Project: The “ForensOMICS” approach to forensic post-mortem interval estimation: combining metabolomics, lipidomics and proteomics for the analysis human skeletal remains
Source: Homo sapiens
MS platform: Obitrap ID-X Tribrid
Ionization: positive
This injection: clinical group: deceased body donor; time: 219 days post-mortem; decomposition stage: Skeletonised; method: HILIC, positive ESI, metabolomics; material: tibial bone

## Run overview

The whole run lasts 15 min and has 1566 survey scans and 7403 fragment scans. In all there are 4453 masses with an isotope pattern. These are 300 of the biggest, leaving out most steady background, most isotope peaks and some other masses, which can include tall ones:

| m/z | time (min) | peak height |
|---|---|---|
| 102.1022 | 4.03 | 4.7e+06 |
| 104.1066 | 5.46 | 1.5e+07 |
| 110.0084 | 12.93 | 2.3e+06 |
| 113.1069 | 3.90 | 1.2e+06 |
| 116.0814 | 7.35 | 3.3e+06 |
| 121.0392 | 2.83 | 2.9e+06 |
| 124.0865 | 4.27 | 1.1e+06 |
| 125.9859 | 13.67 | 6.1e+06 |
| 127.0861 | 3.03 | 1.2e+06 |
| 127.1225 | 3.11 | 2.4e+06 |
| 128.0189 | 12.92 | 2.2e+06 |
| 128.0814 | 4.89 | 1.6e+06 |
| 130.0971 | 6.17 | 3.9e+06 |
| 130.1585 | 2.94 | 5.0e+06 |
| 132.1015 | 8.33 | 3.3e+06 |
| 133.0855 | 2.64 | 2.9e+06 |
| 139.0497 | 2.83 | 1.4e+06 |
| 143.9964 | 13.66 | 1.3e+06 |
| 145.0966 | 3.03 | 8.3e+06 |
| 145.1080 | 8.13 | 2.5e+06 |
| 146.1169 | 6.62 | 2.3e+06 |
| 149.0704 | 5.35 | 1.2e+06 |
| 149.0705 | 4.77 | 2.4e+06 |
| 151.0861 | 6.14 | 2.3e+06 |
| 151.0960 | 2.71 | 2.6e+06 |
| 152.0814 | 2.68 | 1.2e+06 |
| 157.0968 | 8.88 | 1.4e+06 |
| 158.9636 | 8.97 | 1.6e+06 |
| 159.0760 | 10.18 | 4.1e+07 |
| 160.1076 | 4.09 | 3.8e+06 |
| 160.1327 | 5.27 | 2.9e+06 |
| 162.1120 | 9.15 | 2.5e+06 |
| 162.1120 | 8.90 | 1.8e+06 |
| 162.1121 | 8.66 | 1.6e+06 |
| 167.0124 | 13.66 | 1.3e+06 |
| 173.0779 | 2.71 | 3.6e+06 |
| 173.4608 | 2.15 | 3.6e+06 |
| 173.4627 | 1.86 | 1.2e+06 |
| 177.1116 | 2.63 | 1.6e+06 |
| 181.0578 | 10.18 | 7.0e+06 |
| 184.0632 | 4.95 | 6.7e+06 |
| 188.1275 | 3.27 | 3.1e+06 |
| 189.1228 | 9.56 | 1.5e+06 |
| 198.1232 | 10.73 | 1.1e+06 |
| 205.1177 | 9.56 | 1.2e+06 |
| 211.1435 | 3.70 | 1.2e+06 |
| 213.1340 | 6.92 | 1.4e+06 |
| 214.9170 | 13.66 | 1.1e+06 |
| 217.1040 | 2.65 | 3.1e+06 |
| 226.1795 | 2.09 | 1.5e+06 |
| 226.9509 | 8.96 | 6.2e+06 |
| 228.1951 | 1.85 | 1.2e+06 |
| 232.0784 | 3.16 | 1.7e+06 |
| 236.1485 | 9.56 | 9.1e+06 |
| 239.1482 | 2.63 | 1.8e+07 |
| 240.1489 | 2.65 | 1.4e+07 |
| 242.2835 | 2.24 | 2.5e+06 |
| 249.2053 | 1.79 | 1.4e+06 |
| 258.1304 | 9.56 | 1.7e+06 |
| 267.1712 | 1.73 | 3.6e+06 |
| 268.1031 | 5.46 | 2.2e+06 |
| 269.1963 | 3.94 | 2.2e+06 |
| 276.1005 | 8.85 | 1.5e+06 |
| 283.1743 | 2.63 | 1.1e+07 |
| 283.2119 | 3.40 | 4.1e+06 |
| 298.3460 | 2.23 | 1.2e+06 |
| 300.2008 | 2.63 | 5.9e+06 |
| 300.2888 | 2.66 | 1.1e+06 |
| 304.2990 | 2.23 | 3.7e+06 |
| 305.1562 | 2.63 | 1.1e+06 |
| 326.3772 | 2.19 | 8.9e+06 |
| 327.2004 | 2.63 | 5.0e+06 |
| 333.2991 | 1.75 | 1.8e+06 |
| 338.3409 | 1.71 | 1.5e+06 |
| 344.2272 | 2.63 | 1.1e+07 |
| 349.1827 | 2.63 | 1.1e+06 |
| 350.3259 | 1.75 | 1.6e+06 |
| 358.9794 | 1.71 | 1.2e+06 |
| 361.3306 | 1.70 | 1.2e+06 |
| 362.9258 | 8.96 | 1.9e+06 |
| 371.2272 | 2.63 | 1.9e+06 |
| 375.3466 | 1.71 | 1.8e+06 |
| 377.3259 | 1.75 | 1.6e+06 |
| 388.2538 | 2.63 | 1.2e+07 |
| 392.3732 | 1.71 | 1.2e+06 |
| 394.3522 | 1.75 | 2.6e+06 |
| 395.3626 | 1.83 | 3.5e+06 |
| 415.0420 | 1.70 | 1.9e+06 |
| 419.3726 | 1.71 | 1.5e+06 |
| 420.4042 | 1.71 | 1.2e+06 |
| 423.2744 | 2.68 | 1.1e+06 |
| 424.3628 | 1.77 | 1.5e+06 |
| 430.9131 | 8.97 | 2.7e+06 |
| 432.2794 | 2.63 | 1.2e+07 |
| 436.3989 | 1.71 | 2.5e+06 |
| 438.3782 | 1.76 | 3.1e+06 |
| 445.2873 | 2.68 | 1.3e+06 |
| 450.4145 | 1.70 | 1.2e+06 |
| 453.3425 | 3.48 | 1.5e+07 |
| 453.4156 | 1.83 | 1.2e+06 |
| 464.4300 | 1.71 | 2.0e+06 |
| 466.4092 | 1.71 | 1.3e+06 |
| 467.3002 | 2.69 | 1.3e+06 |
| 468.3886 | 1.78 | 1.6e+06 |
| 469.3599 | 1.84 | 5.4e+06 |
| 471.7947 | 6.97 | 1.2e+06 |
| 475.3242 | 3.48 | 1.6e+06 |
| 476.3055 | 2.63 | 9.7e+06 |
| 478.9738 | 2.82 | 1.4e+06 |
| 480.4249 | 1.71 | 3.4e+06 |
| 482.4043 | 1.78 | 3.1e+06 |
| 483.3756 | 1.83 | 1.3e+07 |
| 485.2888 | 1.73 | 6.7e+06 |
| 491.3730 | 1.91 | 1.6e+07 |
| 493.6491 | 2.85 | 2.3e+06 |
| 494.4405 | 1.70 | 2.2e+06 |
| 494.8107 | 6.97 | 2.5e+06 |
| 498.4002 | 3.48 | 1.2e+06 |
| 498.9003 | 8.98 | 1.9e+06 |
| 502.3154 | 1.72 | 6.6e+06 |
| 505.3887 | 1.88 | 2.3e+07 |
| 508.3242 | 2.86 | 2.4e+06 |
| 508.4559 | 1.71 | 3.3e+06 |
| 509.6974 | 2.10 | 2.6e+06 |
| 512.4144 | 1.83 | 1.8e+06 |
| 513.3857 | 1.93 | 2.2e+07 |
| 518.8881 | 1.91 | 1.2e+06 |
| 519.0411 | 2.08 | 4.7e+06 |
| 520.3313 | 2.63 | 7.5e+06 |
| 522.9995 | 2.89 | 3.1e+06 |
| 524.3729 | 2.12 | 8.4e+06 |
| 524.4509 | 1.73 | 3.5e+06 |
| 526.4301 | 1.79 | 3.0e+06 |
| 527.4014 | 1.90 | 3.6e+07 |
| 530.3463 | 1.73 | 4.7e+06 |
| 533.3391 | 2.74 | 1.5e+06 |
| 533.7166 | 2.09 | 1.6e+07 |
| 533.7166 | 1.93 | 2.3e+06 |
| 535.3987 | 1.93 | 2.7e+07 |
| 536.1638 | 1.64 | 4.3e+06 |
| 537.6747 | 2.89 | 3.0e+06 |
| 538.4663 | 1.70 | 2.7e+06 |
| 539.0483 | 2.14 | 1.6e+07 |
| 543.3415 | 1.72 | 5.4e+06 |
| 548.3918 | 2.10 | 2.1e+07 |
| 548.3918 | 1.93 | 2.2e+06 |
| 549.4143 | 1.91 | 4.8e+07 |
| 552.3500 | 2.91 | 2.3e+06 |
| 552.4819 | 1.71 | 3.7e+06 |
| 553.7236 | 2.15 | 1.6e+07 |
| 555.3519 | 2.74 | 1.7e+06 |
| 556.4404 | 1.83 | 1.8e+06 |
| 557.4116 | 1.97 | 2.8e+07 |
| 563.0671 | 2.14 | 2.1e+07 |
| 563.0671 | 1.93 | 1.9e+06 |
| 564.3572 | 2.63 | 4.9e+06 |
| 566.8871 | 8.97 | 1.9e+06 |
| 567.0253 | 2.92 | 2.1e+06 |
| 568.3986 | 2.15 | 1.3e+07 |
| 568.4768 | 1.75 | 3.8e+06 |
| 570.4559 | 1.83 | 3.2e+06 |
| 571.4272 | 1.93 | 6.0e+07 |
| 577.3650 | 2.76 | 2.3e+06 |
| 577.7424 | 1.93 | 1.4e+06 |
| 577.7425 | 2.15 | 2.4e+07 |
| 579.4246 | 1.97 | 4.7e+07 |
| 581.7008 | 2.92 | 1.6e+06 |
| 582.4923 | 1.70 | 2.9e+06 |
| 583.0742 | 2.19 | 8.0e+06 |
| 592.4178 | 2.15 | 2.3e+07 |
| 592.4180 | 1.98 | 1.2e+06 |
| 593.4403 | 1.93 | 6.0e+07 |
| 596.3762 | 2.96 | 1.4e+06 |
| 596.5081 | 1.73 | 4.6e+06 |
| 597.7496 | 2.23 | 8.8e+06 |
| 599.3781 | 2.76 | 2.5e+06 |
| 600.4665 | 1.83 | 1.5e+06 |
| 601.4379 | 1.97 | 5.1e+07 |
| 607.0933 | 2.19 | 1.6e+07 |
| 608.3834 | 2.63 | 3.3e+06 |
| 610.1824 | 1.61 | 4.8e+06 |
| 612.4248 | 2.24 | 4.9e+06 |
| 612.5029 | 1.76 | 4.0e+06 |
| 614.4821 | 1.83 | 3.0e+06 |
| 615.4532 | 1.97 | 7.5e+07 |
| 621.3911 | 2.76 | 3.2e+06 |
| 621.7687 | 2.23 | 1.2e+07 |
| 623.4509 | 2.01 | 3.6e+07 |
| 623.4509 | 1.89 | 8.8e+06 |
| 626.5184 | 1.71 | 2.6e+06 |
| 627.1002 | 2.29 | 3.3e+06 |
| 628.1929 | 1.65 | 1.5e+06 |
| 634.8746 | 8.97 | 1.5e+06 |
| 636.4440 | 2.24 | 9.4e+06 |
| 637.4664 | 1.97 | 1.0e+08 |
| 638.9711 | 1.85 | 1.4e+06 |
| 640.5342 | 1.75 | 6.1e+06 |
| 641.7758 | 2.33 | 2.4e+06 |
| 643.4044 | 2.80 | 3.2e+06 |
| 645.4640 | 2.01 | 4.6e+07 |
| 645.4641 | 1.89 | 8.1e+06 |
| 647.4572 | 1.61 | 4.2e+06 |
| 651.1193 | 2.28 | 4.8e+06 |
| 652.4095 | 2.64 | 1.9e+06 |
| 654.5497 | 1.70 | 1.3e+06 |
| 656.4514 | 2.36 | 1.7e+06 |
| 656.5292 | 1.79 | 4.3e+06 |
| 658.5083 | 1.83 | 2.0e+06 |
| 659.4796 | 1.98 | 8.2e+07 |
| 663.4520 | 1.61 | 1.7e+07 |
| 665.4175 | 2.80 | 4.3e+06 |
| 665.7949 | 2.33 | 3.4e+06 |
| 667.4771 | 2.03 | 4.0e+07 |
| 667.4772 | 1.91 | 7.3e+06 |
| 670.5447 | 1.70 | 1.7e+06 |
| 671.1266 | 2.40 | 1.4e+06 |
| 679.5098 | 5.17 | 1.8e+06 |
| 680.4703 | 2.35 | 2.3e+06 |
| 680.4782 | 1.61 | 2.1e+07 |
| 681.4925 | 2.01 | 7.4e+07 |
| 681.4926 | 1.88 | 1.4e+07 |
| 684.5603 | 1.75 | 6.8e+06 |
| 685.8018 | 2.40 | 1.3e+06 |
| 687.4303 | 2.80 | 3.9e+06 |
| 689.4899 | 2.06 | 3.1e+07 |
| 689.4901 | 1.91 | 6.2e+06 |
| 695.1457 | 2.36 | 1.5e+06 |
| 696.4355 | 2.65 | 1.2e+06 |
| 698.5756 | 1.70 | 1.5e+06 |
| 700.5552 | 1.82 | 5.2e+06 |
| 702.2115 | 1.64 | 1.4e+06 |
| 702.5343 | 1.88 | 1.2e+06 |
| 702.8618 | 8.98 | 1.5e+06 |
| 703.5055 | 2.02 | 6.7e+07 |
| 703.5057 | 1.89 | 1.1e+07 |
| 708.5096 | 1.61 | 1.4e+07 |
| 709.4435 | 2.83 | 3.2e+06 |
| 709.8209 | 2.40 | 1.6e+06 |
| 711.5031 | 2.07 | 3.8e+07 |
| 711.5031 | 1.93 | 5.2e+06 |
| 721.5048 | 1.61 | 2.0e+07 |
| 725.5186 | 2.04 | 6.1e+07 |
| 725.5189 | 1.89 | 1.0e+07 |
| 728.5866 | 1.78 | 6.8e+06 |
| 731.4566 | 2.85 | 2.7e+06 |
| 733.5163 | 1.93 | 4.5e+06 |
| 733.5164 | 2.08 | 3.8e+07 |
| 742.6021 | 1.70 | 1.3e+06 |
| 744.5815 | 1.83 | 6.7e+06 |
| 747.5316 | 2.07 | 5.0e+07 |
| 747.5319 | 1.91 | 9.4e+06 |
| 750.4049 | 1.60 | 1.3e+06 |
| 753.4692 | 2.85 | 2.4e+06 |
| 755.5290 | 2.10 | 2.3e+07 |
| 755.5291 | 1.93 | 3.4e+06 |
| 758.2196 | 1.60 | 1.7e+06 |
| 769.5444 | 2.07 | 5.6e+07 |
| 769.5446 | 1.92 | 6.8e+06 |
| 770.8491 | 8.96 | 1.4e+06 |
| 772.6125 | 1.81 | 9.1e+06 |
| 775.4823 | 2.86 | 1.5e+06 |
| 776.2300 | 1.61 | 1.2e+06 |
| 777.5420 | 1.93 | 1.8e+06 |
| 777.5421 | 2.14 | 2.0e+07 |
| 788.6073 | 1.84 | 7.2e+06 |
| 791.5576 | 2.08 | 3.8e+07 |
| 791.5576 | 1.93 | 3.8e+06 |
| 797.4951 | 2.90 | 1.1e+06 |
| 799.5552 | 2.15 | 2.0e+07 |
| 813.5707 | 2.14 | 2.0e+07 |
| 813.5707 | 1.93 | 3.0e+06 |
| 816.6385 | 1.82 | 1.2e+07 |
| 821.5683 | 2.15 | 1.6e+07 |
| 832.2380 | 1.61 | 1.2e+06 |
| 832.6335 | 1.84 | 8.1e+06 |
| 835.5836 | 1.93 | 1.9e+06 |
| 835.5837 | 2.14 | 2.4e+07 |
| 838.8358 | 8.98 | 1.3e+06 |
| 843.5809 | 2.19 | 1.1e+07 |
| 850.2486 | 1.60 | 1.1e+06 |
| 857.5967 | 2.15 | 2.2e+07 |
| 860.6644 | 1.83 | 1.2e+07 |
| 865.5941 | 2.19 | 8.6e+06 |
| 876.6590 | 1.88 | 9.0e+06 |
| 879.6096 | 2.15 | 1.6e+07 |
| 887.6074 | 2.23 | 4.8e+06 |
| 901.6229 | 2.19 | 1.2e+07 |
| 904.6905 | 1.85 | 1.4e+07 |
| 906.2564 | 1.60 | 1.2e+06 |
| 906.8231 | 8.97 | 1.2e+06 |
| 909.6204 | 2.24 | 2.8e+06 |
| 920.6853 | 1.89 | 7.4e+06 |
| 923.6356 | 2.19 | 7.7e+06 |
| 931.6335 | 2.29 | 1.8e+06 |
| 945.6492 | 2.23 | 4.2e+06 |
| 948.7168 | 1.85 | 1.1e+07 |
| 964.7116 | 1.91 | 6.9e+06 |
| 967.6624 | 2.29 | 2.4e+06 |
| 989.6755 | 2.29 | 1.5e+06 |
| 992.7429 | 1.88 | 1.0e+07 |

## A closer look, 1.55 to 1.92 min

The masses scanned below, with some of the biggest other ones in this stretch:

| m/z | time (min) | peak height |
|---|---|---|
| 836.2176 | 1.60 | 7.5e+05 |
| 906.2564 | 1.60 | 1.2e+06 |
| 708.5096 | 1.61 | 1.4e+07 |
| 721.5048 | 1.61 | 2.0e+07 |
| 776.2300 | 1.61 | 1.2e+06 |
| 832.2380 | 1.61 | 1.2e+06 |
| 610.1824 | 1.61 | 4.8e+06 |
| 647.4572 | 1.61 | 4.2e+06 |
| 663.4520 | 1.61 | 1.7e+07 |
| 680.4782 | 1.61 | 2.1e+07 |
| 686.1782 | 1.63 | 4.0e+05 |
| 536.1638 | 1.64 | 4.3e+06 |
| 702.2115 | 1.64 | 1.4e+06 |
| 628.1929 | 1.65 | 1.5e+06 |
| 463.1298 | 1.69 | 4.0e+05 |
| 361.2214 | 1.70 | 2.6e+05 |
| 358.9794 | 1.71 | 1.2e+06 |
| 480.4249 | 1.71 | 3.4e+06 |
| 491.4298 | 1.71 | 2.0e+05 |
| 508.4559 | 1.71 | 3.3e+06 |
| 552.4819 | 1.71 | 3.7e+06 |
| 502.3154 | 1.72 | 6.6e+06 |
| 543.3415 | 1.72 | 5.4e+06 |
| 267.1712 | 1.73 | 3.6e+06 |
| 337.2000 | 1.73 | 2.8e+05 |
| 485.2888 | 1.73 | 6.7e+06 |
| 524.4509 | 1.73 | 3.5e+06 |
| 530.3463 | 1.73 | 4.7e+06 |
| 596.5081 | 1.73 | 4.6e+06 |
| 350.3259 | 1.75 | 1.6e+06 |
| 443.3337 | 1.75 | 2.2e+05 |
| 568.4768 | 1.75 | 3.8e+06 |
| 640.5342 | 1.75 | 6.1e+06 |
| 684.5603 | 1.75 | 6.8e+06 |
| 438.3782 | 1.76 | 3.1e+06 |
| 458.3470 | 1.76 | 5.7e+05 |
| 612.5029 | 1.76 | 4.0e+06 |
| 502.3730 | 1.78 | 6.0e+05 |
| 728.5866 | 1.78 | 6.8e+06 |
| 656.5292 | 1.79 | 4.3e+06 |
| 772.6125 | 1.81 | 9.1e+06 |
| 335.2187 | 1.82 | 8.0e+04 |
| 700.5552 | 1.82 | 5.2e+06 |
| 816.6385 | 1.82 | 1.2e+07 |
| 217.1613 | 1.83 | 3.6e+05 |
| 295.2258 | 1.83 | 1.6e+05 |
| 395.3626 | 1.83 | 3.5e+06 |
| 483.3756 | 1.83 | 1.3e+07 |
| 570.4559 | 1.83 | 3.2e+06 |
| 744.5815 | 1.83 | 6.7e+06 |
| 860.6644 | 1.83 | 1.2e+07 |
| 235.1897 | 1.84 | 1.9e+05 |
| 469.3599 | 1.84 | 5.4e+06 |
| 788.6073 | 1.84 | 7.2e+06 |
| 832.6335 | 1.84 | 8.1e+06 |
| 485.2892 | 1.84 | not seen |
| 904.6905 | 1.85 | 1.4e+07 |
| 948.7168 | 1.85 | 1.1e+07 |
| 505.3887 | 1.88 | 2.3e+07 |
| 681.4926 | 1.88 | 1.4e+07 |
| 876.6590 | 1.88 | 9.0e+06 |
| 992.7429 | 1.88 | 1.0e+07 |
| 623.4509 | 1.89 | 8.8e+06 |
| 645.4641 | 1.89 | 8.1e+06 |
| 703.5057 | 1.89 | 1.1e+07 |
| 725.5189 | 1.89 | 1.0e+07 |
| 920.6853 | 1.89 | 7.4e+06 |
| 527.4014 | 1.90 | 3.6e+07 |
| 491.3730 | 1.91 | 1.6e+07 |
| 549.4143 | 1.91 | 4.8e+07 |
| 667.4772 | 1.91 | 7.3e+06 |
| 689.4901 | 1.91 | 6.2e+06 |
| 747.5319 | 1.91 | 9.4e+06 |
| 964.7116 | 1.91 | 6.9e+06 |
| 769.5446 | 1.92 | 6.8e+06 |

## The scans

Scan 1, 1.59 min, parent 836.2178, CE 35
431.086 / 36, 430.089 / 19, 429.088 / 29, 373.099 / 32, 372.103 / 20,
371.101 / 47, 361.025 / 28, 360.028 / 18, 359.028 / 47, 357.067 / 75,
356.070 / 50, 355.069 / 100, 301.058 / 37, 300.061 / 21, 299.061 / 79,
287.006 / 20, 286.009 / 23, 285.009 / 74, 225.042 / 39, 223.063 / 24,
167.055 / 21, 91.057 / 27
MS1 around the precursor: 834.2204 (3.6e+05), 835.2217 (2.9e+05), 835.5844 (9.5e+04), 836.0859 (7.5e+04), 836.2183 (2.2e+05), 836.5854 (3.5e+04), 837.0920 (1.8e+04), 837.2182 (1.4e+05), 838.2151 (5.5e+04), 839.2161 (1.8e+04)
No confident formula. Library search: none.

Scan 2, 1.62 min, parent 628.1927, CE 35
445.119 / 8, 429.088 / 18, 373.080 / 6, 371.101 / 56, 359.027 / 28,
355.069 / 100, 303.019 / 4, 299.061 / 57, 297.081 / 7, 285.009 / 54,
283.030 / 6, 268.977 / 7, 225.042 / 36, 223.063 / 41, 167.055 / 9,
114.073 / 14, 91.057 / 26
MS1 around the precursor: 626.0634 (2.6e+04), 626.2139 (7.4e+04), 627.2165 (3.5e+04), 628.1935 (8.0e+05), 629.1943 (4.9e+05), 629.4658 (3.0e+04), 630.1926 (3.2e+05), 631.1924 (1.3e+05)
Reads as siloxane background ion.

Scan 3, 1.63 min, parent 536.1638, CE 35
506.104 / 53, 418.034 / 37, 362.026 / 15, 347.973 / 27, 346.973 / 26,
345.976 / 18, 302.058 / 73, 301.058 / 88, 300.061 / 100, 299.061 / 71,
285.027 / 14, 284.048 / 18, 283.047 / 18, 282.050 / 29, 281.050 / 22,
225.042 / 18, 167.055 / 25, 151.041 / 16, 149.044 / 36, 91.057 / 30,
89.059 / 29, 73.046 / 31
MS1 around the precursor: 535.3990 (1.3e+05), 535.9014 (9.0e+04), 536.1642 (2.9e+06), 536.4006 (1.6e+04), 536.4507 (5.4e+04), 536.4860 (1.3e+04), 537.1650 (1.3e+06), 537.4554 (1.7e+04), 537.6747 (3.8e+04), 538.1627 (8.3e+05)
No confident formula. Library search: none.

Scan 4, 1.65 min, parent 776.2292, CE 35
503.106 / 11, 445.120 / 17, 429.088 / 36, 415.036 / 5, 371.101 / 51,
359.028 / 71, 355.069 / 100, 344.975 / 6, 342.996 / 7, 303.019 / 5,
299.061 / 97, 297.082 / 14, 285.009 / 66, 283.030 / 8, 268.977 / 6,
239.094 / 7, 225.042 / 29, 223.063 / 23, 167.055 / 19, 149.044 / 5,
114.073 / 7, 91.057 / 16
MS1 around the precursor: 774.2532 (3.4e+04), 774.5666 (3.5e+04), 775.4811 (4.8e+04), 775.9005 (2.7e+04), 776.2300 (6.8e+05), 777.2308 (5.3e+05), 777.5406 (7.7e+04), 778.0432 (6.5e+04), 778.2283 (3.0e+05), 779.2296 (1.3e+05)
Reads as siloxane background ion.

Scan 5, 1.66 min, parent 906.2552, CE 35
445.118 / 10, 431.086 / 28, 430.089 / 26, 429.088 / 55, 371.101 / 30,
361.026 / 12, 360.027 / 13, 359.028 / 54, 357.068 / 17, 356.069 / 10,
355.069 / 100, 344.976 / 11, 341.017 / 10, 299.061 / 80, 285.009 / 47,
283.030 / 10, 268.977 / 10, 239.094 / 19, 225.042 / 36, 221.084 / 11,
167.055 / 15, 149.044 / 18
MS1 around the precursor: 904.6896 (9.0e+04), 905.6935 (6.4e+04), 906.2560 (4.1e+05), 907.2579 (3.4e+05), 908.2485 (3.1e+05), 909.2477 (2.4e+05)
Reads as siloxane background ion.

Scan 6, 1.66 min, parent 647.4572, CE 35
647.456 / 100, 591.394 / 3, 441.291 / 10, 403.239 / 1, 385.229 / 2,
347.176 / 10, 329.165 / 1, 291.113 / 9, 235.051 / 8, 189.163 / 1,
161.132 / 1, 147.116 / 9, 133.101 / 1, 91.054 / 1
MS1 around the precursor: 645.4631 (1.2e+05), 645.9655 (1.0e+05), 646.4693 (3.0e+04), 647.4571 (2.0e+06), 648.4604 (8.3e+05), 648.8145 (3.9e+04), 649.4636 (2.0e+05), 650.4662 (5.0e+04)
Tentatively Irgafos 168, CC(C)(C)c1ccc(OP(Oc2ccc(C(C)(C)C)cc2C(C)(C)C)Oc2ccc(C(C)(C)C)cc2C(C)(C)C)c(C(C)(C)C)c1 (C42H63O3P, [M+H]+). Likely class: Benzene and substituted derivatives.
Possible structures for C42H63O3P [M+H]+ (probability):
  Irgafos 168, CC(C)(C)c1ccc(OP(Oc2ccc(C(C)(C)C)cc2C(C)(C)C)Oc2ccc(C(C)(C)C)cc2C(C)(C)C)c(C(C)(C)C)c1 0.62
  tris(3,5-ditert-butylphenyl) phosphite, CC(C)(C)c1cc(OP(Oc2cc(C(C)(C)C)cc(C(C)(C)C)c2)Oc2cc(C(C)(C)C)cc(C(C)(C)C)c2)cc(C(C)(C)C)c1 0.04
  something else 0.34
Assigned peaks:
  647.456: precursor
  591.394: C38H56O3P+
  403.239: C24H36O3P+
  347.176: C20H28O3P+
  291.113: C16H20O3P+
  235.051: C12H12O3P+
  189.163: C14H21+
  161.132: C12H17+
  147.116: C11H15+
  133.101: C10H13+
  91.054: C7H7+

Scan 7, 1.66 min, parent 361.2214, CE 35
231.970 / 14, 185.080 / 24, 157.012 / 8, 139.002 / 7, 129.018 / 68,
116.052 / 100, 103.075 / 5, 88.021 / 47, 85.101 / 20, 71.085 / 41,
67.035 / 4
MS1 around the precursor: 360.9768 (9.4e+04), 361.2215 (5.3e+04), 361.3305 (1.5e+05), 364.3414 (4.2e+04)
Ion formula C18H33O7+; adduct and structure open. The spectrum may be mixed.

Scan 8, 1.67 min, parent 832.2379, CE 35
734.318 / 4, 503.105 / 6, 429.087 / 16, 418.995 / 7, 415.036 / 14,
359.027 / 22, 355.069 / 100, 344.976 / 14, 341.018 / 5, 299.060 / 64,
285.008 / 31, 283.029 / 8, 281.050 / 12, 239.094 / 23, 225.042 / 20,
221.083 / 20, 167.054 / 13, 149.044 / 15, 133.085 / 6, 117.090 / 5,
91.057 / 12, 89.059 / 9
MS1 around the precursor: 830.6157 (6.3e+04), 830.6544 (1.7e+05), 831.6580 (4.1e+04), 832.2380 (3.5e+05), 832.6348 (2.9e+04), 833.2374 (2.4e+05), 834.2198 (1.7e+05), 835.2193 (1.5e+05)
No confident formula. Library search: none.

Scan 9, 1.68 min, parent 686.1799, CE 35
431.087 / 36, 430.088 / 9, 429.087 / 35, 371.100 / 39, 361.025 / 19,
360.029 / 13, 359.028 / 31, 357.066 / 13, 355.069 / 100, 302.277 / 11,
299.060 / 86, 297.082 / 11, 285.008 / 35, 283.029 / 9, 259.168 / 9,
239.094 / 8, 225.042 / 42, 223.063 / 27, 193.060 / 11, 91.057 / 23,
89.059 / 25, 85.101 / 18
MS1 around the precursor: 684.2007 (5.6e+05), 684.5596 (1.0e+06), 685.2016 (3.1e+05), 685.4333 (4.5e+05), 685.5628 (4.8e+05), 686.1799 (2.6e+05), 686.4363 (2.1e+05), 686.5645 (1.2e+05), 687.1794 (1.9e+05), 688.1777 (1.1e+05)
Reads as siloxane background ion. The spectrum may be mixed.

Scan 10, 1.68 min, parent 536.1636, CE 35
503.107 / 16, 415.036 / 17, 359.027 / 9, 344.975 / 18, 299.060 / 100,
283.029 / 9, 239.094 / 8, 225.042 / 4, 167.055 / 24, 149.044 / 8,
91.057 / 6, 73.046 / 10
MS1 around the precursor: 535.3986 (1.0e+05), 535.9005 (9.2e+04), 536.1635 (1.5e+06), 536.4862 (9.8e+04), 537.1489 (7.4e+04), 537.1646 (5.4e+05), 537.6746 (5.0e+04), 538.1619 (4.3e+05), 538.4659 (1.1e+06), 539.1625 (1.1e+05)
Reads as siloxane background ion.

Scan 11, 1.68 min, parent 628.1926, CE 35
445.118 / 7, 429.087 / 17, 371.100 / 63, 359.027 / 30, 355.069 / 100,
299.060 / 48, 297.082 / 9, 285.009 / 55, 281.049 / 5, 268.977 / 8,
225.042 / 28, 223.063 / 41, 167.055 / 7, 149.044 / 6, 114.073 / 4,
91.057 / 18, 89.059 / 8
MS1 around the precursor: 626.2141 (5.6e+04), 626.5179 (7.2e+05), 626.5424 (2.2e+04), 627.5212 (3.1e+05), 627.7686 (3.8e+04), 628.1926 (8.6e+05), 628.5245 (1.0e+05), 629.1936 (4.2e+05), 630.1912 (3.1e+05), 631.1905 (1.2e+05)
Reads as siloxane background ion.

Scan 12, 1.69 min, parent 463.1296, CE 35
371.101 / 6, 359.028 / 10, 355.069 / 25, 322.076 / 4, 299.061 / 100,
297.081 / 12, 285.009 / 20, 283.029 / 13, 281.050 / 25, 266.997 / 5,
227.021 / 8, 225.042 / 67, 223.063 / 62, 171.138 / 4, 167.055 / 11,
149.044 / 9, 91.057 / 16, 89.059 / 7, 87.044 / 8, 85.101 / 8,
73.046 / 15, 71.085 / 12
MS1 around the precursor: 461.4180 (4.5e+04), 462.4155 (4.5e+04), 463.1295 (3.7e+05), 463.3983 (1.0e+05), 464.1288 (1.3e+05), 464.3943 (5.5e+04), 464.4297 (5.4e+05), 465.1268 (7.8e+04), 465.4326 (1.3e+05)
C23H25F3N2O5S, [M+H-2H2O]+, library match (level 2). SMILES CC1CN(c2ccc(OC(F)(F)F)cc2)CC(C)N1S(=O)(=O)c1cccc2c1CC(C(=O)O)C2.
Assigned peaks:
  359.028: C17H9F2N2O3S+
  355.069: C19H13F2N2OS+
  299.061: C16H9F2N2O2+
  281.050: C16H7F2N2O+
  91.057: C4H11S+

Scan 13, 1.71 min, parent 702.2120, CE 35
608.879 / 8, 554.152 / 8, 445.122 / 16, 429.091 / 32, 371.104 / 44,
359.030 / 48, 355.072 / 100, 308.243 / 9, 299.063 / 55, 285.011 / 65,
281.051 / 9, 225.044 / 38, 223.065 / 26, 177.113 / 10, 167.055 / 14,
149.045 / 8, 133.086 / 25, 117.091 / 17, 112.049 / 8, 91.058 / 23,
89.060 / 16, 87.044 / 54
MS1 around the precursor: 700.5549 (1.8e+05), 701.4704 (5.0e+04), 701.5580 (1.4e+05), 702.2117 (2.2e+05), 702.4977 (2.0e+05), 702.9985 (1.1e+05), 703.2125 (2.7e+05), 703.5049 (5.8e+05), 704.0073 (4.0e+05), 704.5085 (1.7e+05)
Reads as siloxane background ion.

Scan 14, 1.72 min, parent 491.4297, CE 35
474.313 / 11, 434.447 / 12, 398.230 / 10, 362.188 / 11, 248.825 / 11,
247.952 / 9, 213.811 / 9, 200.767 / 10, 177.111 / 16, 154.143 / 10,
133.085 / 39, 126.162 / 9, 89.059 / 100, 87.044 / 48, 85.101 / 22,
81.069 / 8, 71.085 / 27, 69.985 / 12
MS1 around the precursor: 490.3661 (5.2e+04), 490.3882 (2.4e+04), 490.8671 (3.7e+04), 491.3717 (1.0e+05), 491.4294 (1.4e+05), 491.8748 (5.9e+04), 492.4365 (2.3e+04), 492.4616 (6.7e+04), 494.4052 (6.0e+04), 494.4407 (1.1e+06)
[M+H]+ of C28H58O6; a weak lead is 2-[2-[2-[2-(2-octadecoxyethoxy)ethoxy]ethoxy]ethoxy]ethanol, CCCCCCCCCCCCCCCCCCOCCOCCOCCOCCOCCO or something close to it. The spectrum may be mixed.
Assigned peaks:
  87.044: C4H7O2+
  85.101: C6H13+
  81.069: C6H9+
  71.085: C5H11+

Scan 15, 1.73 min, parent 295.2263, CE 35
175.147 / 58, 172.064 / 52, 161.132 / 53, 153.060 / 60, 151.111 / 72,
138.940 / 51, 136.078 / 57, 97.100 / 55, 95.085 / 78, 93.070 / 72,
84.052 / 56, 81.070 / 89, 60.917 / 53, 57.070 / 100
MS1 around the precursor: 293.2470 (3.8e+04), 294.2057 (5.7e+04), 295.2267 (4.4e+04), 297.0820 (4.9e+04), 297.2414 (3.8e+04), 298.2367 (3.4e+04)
Ion formula probably C18H31O3+.
Assigned peaks:
  175.147: C13H19+
  161.132: C12H17+
  151.111: C10H15O+
  97.100: C7H13+
  95.085: C7H11+
  93.070: C7H9+
  81.070: C6H9+
  57.070: C4H9+

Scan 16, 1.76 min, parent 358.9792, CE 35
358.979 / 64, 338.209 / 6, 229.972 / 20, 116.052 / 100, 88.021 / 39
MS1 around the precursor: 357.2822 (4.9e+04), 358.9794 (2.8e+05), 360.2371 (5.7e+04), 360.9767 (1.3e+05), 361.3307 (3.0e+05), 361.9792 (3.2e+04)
Likely aluminium adduct ion: AlC15H8O7S+.

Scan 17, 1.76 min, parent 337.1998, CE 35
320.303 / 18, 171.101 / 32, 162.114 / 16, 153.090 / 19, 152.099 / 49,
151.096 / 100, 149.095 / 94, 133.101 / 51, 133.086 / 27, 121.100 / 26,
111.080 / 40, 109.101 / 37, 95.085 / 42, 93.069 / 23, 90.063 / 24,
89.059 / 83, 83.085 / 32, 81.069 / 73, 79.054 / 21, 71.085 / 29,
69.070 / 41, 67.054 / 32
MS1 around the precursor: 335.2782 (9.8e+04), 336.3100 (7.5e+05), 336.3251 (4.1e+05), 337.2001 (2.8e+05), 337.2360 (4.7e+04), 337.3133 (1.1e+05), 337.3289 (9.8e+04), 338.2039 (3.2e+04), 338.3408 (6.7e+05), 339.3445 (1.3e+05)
Likely formula C19H28O5 ([M+H]+, ion C19H29O5+).
Possible structures for C19H28O5 [M+H]+ (probability):
  COC(=O)CC1CCC2(CC1)OOC1(O2)C2CC3CC(C2)CC1C3 0.11
  something else 0.89
Assigned peaks:
  171.101: C9H15O3+
  153.090: C9H13O2+
  151.096: C6H15O4+
  149.095: C10H13O+
  133.101: C10H13+
  121.100: C9H13+
  111.080: C7H11O+
  109.101: C8H13+
  95.085: C7H11+
  93.069: C7H9+
  83.085: C6H11+
  81.069: C6H9+
  79.054: C6H7+
  71.085: C5H11+
  69.070: C5H9+
  67.054: C5H7+

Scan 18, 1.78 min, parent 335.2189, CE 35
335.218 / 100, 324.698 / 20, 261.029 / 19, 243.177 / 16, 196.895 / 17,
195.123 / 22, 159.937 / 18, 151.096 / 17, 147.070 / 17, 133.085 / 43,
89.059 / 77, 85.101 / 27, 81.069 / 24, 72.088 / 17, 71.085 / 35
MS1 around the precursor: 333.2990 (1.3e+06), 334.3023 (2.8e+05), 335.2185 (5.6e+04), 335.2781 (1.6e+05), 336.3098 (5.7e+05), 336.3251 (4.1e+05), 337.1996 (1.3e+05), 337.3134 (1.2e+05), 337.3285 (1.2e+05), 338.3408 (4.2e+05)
No confident formula. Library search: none. The spectrum may be mixed.

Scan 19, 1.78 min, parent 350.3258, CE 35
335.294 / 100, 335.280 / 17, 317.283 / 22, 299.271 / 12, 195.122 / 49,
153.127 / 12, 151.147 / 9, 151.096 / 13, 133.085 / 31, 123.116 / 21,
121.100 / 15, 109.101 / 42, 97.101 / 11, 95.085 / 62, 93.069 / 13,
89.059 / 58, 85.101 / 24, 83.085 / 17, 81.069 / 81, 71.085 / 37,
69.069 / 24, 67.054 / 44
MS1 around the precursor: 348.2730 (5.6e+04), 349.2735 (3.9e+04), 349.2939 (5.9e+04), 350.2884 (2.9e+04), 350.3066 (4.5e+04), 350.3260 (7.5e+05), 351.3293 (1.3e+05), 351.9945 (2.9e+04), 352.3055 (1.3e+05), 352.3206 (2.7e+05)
Ion formula C19H44NO4+; adduct and structure open. Another ion of the same compound would help confirm this.
Assigned peaks:
  153.127: C10H17O+
  151.147: C11H19+
  151.096: C6H15O4+
  123.116: C9H15+
  121.100: C9H13+
  109.101: C8H13+
  97.101: C7H13+
  95.085: C7H11+
  93.069: C7H9+
  85.101: C6H13+
  83.085: C6H11+
  81.069: C6H9+
  71.085: C5H11+
  69.069: C5H9+
  67.054: C5H7+

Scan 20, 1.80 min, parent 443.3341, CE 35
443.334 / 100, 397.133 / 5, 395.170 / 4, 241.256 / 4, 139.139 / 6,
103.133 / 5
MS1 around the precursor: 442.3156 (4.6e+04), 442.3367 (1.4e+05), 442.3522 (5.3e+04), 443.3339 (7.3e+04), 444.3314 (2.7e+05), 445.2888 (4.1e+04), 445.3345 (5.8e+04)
Ion formula probably C23H48NaO6+. Another ion of the same compound would help confirm this.

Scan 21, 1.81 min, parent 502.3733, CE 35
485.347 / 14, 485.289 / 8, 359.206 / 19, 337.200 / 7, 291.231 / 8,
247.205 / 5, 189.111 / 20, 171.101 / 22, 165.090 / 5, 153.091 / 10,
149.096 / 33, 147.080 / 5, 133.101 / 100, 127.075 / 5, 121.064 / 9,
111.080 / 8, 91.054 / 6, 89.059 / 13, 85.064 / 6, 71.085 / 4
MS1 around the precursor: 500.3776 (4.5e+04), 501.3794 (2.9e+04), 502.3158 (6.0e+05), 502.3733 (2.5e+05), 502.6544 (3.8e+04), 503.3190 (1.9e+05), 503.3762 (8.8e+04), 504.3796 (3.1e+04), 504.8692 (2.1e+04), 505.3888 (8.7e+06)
Ion formula probably C27H52NO7+. The spectrum may be mixed.
Possible structures for C27H48O7 [M+NH4]+ (probability):
  CCCCCCCCCc1ccc(OCCOCCOCCOCCOCCOCCO)cc1 0.41
  something else 0.59
Assigned peaks:
  485.347: C27H49O7+
  359.206: C18H31O7+
  247.205: C17H27O+
  189.111: C9H17O4+
  171.101: C9H15O3+
  165.090: C10H13O2+
  153.091: C9H13O2+
  149.096: C10H13O+
  147.080: C10H11O+
  133.101: C10H13+
  127.075: C7H11O2+
  121.064: C8H9O+
  111.080: C7H11O+
  91.054: C7H7+
  85.064: C5H9O+
  71.085: C5H11+

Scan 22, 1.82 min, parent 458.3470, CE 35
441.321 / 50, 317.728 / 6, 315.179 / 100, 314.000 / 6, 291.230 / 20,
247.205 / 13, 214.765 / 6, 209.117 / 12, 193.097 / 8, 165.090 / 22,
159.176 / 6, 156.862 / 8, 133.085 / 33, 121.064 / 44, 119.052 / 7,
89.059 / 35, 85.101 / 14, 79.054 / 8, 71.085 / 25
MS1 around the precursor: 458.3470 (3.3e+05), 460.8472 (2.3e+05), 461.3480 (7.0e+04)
Likely formula C25H44O6 ([M+NH4]+, ion C25H48NO6+).
Possible structures for C25H44O6 [M+NH4]+ (probability):
  CCCCCCC(C)(C)c1ccc(OCCOCCOCCOCCOCCO)cc1 0.28
  CCCCCCCCCc1ccc(OCCOCCOCCOCCOCCO)cc1 0.14
  something else 0.58
Assigned peaks:
  315.179: C16H27O6+
  247.205: C17H27O+
  209.117: C12H17O3+
  165.090: C10H13O2+
  121.064: C8H9O+
  85.101: C6H13+
  79.054: C6H7+
  71.085: C5H11+

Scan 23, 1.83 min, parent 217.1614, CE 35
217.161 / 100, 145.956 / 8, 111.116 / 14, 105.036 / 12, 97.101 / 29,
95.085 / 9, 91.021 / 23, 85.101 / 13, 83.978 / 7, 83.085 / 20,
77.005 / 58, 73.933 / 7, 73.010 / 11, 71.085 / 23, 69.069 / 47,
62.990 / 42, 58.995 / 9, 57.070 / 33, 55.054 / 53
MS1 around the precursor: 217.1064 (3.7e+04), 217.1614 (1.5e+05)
Likely formula C12H24OS ([M+H]+, ion C12H25OS+).
Possible structures for C12H24OS [M+H]+ (probability):
  CCCCCCCCCCCC=S=O (in silico) 0.10
  something else 0.90
Assigned peaks:
  217.161: precursor
  111.116: C8H15+
  105.036: C4H9OS+
  97.101: C7H13+
  95.085: C7H11+
  91.021: C3H7OS+
  85.101: C6H13+
  83.085: C6H11+
  77.005: C2H5OS+
  73.010: C3H5S+
  71.085: C5H11+
  69.069: C5H9+
  62.990: CH3OS+
  58.995: C2H3S+
  57.070: C4H9+
  55.054: C4H7+

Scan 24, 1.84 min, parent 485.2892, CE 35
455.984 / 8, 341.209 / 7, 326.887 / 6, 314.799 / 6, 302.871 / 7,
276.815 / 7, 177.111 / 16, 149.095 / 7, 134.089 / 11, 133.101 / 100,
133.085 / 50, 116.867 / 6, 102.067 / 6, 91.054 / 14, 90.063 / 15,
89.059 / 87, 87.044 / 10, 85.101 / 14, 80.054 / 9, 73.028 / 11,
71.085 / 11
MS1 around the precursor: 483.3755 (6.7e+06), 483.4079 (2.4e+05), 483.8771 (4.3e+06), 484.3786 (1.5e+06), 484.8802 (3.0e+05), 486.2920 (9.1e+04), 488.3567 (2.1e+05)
Tentatively CCCc1ccc(C2OC(C(O)CO)C3OC(c4ccc(CCC)cc4)OC(CCC)C3O2)cc1 (C29H40O6, [M+H]+).
Possible structures for C29H40O6 [M+H]+ (probability):
  CCCc1ccc(C2OC(C(O)CO)C3OC(c4ccc(CCC)cc4)OC(CCC)C3O2)cc1 0.65
  something else 0.35
Assigned peaks:
  341.209: C22H29O3+
  149.095: C10H13O+
  133.101: C10H13+
  91.054: C7H7+
  87.044: C4H7O2+
  85.101: C6H13+
  73.028: C3H5O2+
  71.085: C5H11+

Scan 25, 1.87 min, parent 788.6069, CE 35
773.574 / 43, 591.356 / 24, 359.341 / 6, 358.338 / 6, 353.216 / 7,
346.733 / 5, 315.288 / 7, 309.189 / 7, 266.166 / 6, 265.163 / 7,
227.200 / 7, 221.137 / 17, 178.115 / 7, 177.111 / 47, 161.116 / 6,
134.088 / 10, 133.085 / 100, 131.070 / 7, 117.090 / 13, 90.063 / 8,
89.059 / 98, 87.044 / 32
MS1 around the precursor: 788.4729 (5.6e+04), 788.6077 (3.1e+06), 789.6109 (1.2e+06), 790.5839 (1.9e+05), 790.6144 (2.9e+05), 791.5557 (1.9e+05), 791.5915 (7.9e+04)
[M+NH4]+ of C40H82O13; a weak lead is CCCCCCCCCCCCCCCCOCCOCCOCCOCCOCCOCCOCCOCCOCCOCCOCCOCCO or something close to it.
Possible structures for C40H82O13 [M+NH4]+ (probability):
  CCCCCCCCCCCCCCCCOCCOCCOCCOCCOCCOCCOCCOCCOCCOCCOCCOCCO 0.32
  CCCCCCCCC(CCCCCC)COCCOCCOCCOCCOCCOCCOCCOCCOCCOCCOCCOCCO 0.05
  CCCCCCCCCCCCC(CC)COCCOCCOCCOCCOCCOCCOCCOCCOCCOCCOCCOCCO 0.04
  something else 0.59
Assigned peaks:
  353.216: C16H33O8+
  315.288: C19H39O3+
  309.189: C14H29O7+
  265.163: C12H25O6+
  227.200: C14H27O2+
  221.137: C10H21O5+
  177.111: C8H17O4+
  161.116: C8H17O3+
  133.085: C6H13O3+
  131.070: C6H11O3+
  117.090: C6H13O2+
  89.059: C4H9O2+
  87.044: C4H7O2+

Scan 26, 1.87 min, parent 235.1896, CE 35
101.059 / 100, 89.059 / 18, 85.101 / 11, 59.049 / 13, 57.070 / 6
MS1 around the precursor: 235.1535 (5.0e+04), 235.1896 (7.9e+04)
Likely formula C12H26O4 ([M+H]+, ion C12H27O4+).
Assigned peaks:
  101.059: C5H9O2+
  89.059: C4H9O2+
  85.101: C6H13+
  59.049: C3H7O+
  57.070: C4H9+

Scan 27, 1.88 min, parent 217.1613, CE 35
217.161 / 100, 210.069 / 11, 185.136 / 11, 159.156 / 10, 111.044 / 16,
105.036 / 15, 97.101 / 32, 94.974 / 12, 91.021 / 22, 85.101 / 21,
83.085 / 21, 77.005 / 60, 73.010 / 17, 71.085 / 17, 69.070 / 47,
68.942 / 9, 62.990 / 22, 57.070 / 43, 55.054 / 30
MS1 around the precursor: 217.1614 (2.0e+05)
Likely formula C12H24OS ([M+H]+, ion C12H25OS+).
Possible structures for C12H24OS [M+H]+ (probability):
  CCCCCCCCCCCC=S=O (in silico) 0.10
  something else 0.90
Assigned peaks:
  217.161: precursor
  105.036: C4H9OS+
  97.101: C7H13+
  91.021: C3H7OS+
  85.101: C6H13+
  83.085: C6H11+
  77.005: C2H5OS+
  73.010: C3H5S+
  71.085: C5H11+
  69.070: C5H9+
  62.990: CH3OS+
  57.070: C4H9+
  55.054: C4H7+

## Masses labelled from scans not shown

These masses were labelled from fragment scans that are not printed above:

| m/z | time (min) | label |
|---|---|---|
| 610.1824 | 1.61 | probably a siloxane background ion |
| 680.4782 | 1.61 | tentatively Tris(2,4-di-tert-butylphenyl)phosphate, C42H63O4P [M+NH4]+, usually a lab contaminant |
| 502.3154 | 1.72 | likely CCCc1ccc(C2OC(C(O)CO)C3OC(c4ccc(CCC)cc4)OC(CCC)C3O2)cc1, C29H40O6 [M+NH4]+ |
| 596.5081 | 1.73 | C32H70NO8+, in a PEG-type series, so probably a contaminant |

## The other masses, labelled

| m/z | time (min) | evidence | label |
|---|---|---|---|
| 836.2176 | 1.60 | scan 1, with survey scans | probably an isotope peak of 834.2206 |
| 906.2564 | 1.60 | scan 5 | probably a siloxane background ion |
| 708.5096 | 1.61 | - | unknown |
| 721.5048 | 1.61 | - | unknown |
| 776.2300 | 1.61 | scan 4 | probably a siloxane background ion |
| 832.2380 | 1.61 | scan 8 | unknown |
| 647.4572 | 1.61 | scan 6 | tentatively Irgafos 168, C42H63O3P [M+H]+, usually a lab contaminant |
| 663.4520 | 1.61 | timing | probably [M+H]+ of the molecule that gives 680.4782 (tentatively Tris(2,4-di-tert-butylphenyl)phosphate), usually a lab contaminant |
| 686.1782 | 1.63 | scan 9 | probably a siloxane background ion |
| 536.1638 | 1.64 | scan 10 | probably a siloxane background ion |
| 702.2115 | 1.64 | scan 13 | probably a siloxane background ion |
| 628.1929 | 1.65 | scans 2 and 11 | probably a siloxane background ion |
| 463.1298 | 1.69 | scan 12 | putatively CC1CN(c2ccc(OC(F)(F)F)cc2)CC(C)N1S(=O)(=O)c1cccc2c1CC(C(=O)O)C2, C23H25F3N2O5S [M+H-2H2O]+ |
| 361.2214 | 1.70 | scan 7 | probably C18H33O7+ (the spectrum may be mixed) |
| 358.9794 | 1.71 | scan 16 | probably an aluminium adduct ion |
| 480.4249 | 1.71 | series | likely a PEG-type polymer or detergent, one of a series 44.026 Da apart in neutral mass |
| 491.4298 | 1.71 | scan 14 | tentatively 2-[2-[2-[2-(2-octadecoxyethoxy)ethoxy]ethoxy]ethoxy]ethanol or an isomer, C28H58O6 [M+H]+ (the spectrum may be mixed), usually a lab contaminant |
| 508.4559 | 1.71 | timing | probably [M+NH4]+ of the molecule that gives 491.4298 (C28H58O6), usually a lab contaminant |
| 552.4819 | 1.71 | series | likely a PEG-type polymer or detergent, one of a series 44.026 Da apart in neutral mass |
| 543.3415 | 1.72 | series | likely a PEG-type polymer or detergent, one of a series 44.026 Da apart in neutral mass |
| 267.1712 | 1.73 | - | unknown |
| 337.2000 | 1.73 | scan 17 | probably C19H28O5 [M+H]+ |
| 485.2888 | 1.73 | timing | probably [M+H]+ of the molecule that gives 502.3154 (C29H40O6) |
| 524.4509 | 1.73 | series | likely a PEG-type polymer or detergent, one of a series 44.026 Da apart in neutral mass |
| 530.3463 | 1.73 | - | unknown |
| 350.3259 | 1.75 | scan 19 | probably C19H44NO4+, in a PEG-type series, so probably a contaminant |
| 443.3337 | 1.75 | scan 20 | tentatively C23H48NaO6+ |
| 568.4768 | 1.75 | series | likely a PEG-type polymer or detergent, one of a series 44.026 Da apart in neutral mass |
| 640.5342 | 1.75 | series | likely a PEG-type polymer or detergent, one of a series 44.026 Da apart in neutral mass |
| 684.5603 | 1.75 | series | likely a PEG-type polymer or detergent, one of a series 44.026 Da apart in neutral mass |
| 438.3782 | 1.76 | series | likely a PEG-type polymer or detergent, one of a series 44.026 Da apart in neutral mass |
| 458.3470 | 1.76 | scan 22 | probably C25H44O6 [M+NH4]+, in a PEG-type series, so probably a contaminant |
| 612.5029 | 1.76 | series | likely a PEG-type polymer or detergent, one of a series 44.026 Da apart in neutral mass |
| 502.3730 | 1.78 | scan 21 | tentatively C27H52NO7+ (the spectrum may be mixed), in a PEG-type series, so probably a contaminant |
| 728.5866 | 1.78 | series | likely a PEG-type polymer or detergent, one of a series 44.026 Da apart in neutral mass |
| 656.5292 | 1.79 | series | likely a PEG-type polymer or detergent, one of a series 44.026 Da apart in neutral mass |
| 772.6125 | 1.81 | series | likely a PEG-type polymer or detergent, one of a series 44.026 Da apart in neutral mass |
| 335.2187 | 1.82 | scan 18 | unknown |
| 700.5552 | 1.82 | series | likely a PEG-type polymer or detergent, one of a series 44.026 Da apart in neutral mass |
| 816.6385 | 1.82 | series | likely a PEG-type polymer or detergent, one of a series 44.026 Da apart in neutral mass |
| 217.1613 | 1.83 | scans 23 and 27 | probably C12H24OS [M+H]+ |
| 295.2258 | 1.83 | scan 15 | tentatively C18H31O3+ |
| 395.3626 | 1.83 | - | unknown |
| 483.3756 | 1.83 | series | likely a PEG-type polymer or detergent, one of a series 44.026 Da apart in neutral mass |
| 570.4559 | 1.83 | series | likely a PEG-type polymer or detergent, one of a series 44.026 Da apart in neutral mass |
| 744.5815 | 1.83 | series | likely a PEG-type polymer or detergent, one of a series 44.026 Da apart in neutral mass |
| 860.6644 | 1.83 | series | likely a PEG-type polymer or detergent, one of a series 44.026 Da apart in neutral mass |
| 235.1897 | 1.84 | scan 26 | probably C12H26O4 [M+H]+ |
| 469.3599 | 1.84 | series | likely a PEG-type polymer or detergent, one of a series 44.026 Da apart in neutral mass |
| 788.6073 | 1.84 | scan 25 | tentatively CCCCCCCCCCCCCCCCOCCOCCOCCOCCOCCOCCOCCOCCOCCOCCOCCOCCO or an isomer, C40H82O13 [M+NH4]+, usually a lab contaminant |
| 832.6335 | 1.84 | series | likely a PEG-type polymer or detergent, one of a series 44.026 Da apart in neutral mass |
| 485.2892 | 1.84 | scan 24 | tentatively CCCc1ccc(C2OC(C(O)CO)C3OC(c4ccc(CCC)cc4)OC(CCC)C3O2)cc1, C29H40O6 [M+H]+ (not in the survey scan, so doubtful) |
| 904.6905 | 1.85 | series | likely a PEG-type polymer or detergent, one of a series 44.026 Da apart in neutral mass |
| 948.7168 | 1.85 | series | likely a PEG-type polymer or detergent, one of a series 44.026 Da apart in neutral mass |
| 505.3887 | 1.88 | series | likely a PEG-type polymer or detergent, one of a series 44.026 Da apart in neutral mass |
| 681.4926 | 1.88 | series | likely a PEG-type polymer or detergent, one of a series 44.026 Da apart in neutral mass |
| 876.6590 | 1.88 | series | likely a PEG-type polymer or detergent, one of a series 44.026 Da apart in neutral mass |
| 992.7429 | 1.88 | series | likely a PEG-type polymer or detergent, one of a series 44.026 Da apart in neutral mass |
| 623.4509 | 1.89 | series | likely a PEG-type polymer or detergent, one of a series 44.026 Da apart in neutral mass |
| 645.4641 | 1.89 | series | likely a PEG-type polymer or detergent, one of a series 44.026 Da apart in neutral mass |
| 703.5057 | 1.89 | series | likely a PEG-type polymer or detergent, one of a series 44.026 Da apart in neutral mass |
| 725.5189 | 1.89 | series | likely a PEG-type polymer or detergent, one of a series 44.026 Da apart in neutral mass |
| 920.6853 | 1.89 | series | likely a PEG-type polymer or detergent, one of a series 44.026 Da apart in neutral mass |
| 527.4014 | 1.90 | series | likely a PEG-type polymer or detergent, one of a series 44.026 Da apart in neutral mass |
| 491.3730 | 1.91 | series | likely a PEG-type polymer or detergent, one of a series 44.026 Da apart in neutral mass |
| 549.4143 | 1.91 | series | likely a PEG-type polymer or detergent, one of a series 44.026 Da apart in neutral mass |
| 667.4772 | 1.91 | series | likely a PEG-type polymer or detergent, one of a series 44.026 Da apart in neutral mass |
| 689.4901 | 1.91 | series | likely a PEG-type polymer or detergent, one of a series 44.026 Da apart in neutral mass |
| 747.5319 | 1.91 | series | likely a PEG-type polymer or detergent, one of a series 44.026 Da apart in neutral mass |
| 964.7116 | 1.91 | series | likely a PEG-type polymer or detergent, one of a series 44.026 Da apart in neutral mass |
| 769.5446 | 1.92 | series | likely a PEG-type polymer or detergent, one of a series 44.026 Da apart in neutral mass |

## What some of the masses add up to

- At 1.61 min, 2 masses probably come from one molecule, tentatively Tris(2,4-di-tert-butylphenyl)phosphate (C42H63O4P), usually a lab contaminant: 680.4782 [M+NH4]+ and 663.4520 [M+H]+.
- At 1.71 min, 2 masses probably come from one molecule, tentatively 2-[2-[2-[2-(2-octadecoxyethoxy)ethoxy]ethoxy]ethoxy]ethanol or an isomer (C28H58O6), usually a lab contaminant: 491.4298 [M+H]+ and 508.4559 [M+NH4]+.
- At 1.72 min, 2 masses probably come from one molecule, likely CCCc1ccc(C2OC(C(O)CO)C3OC(c4ccc(CCC)cc4)OC(CCC)C3O2)cc1 (C29H40O6): 502.3154 [M+NH4]+ and 485.2888 [M+H]+.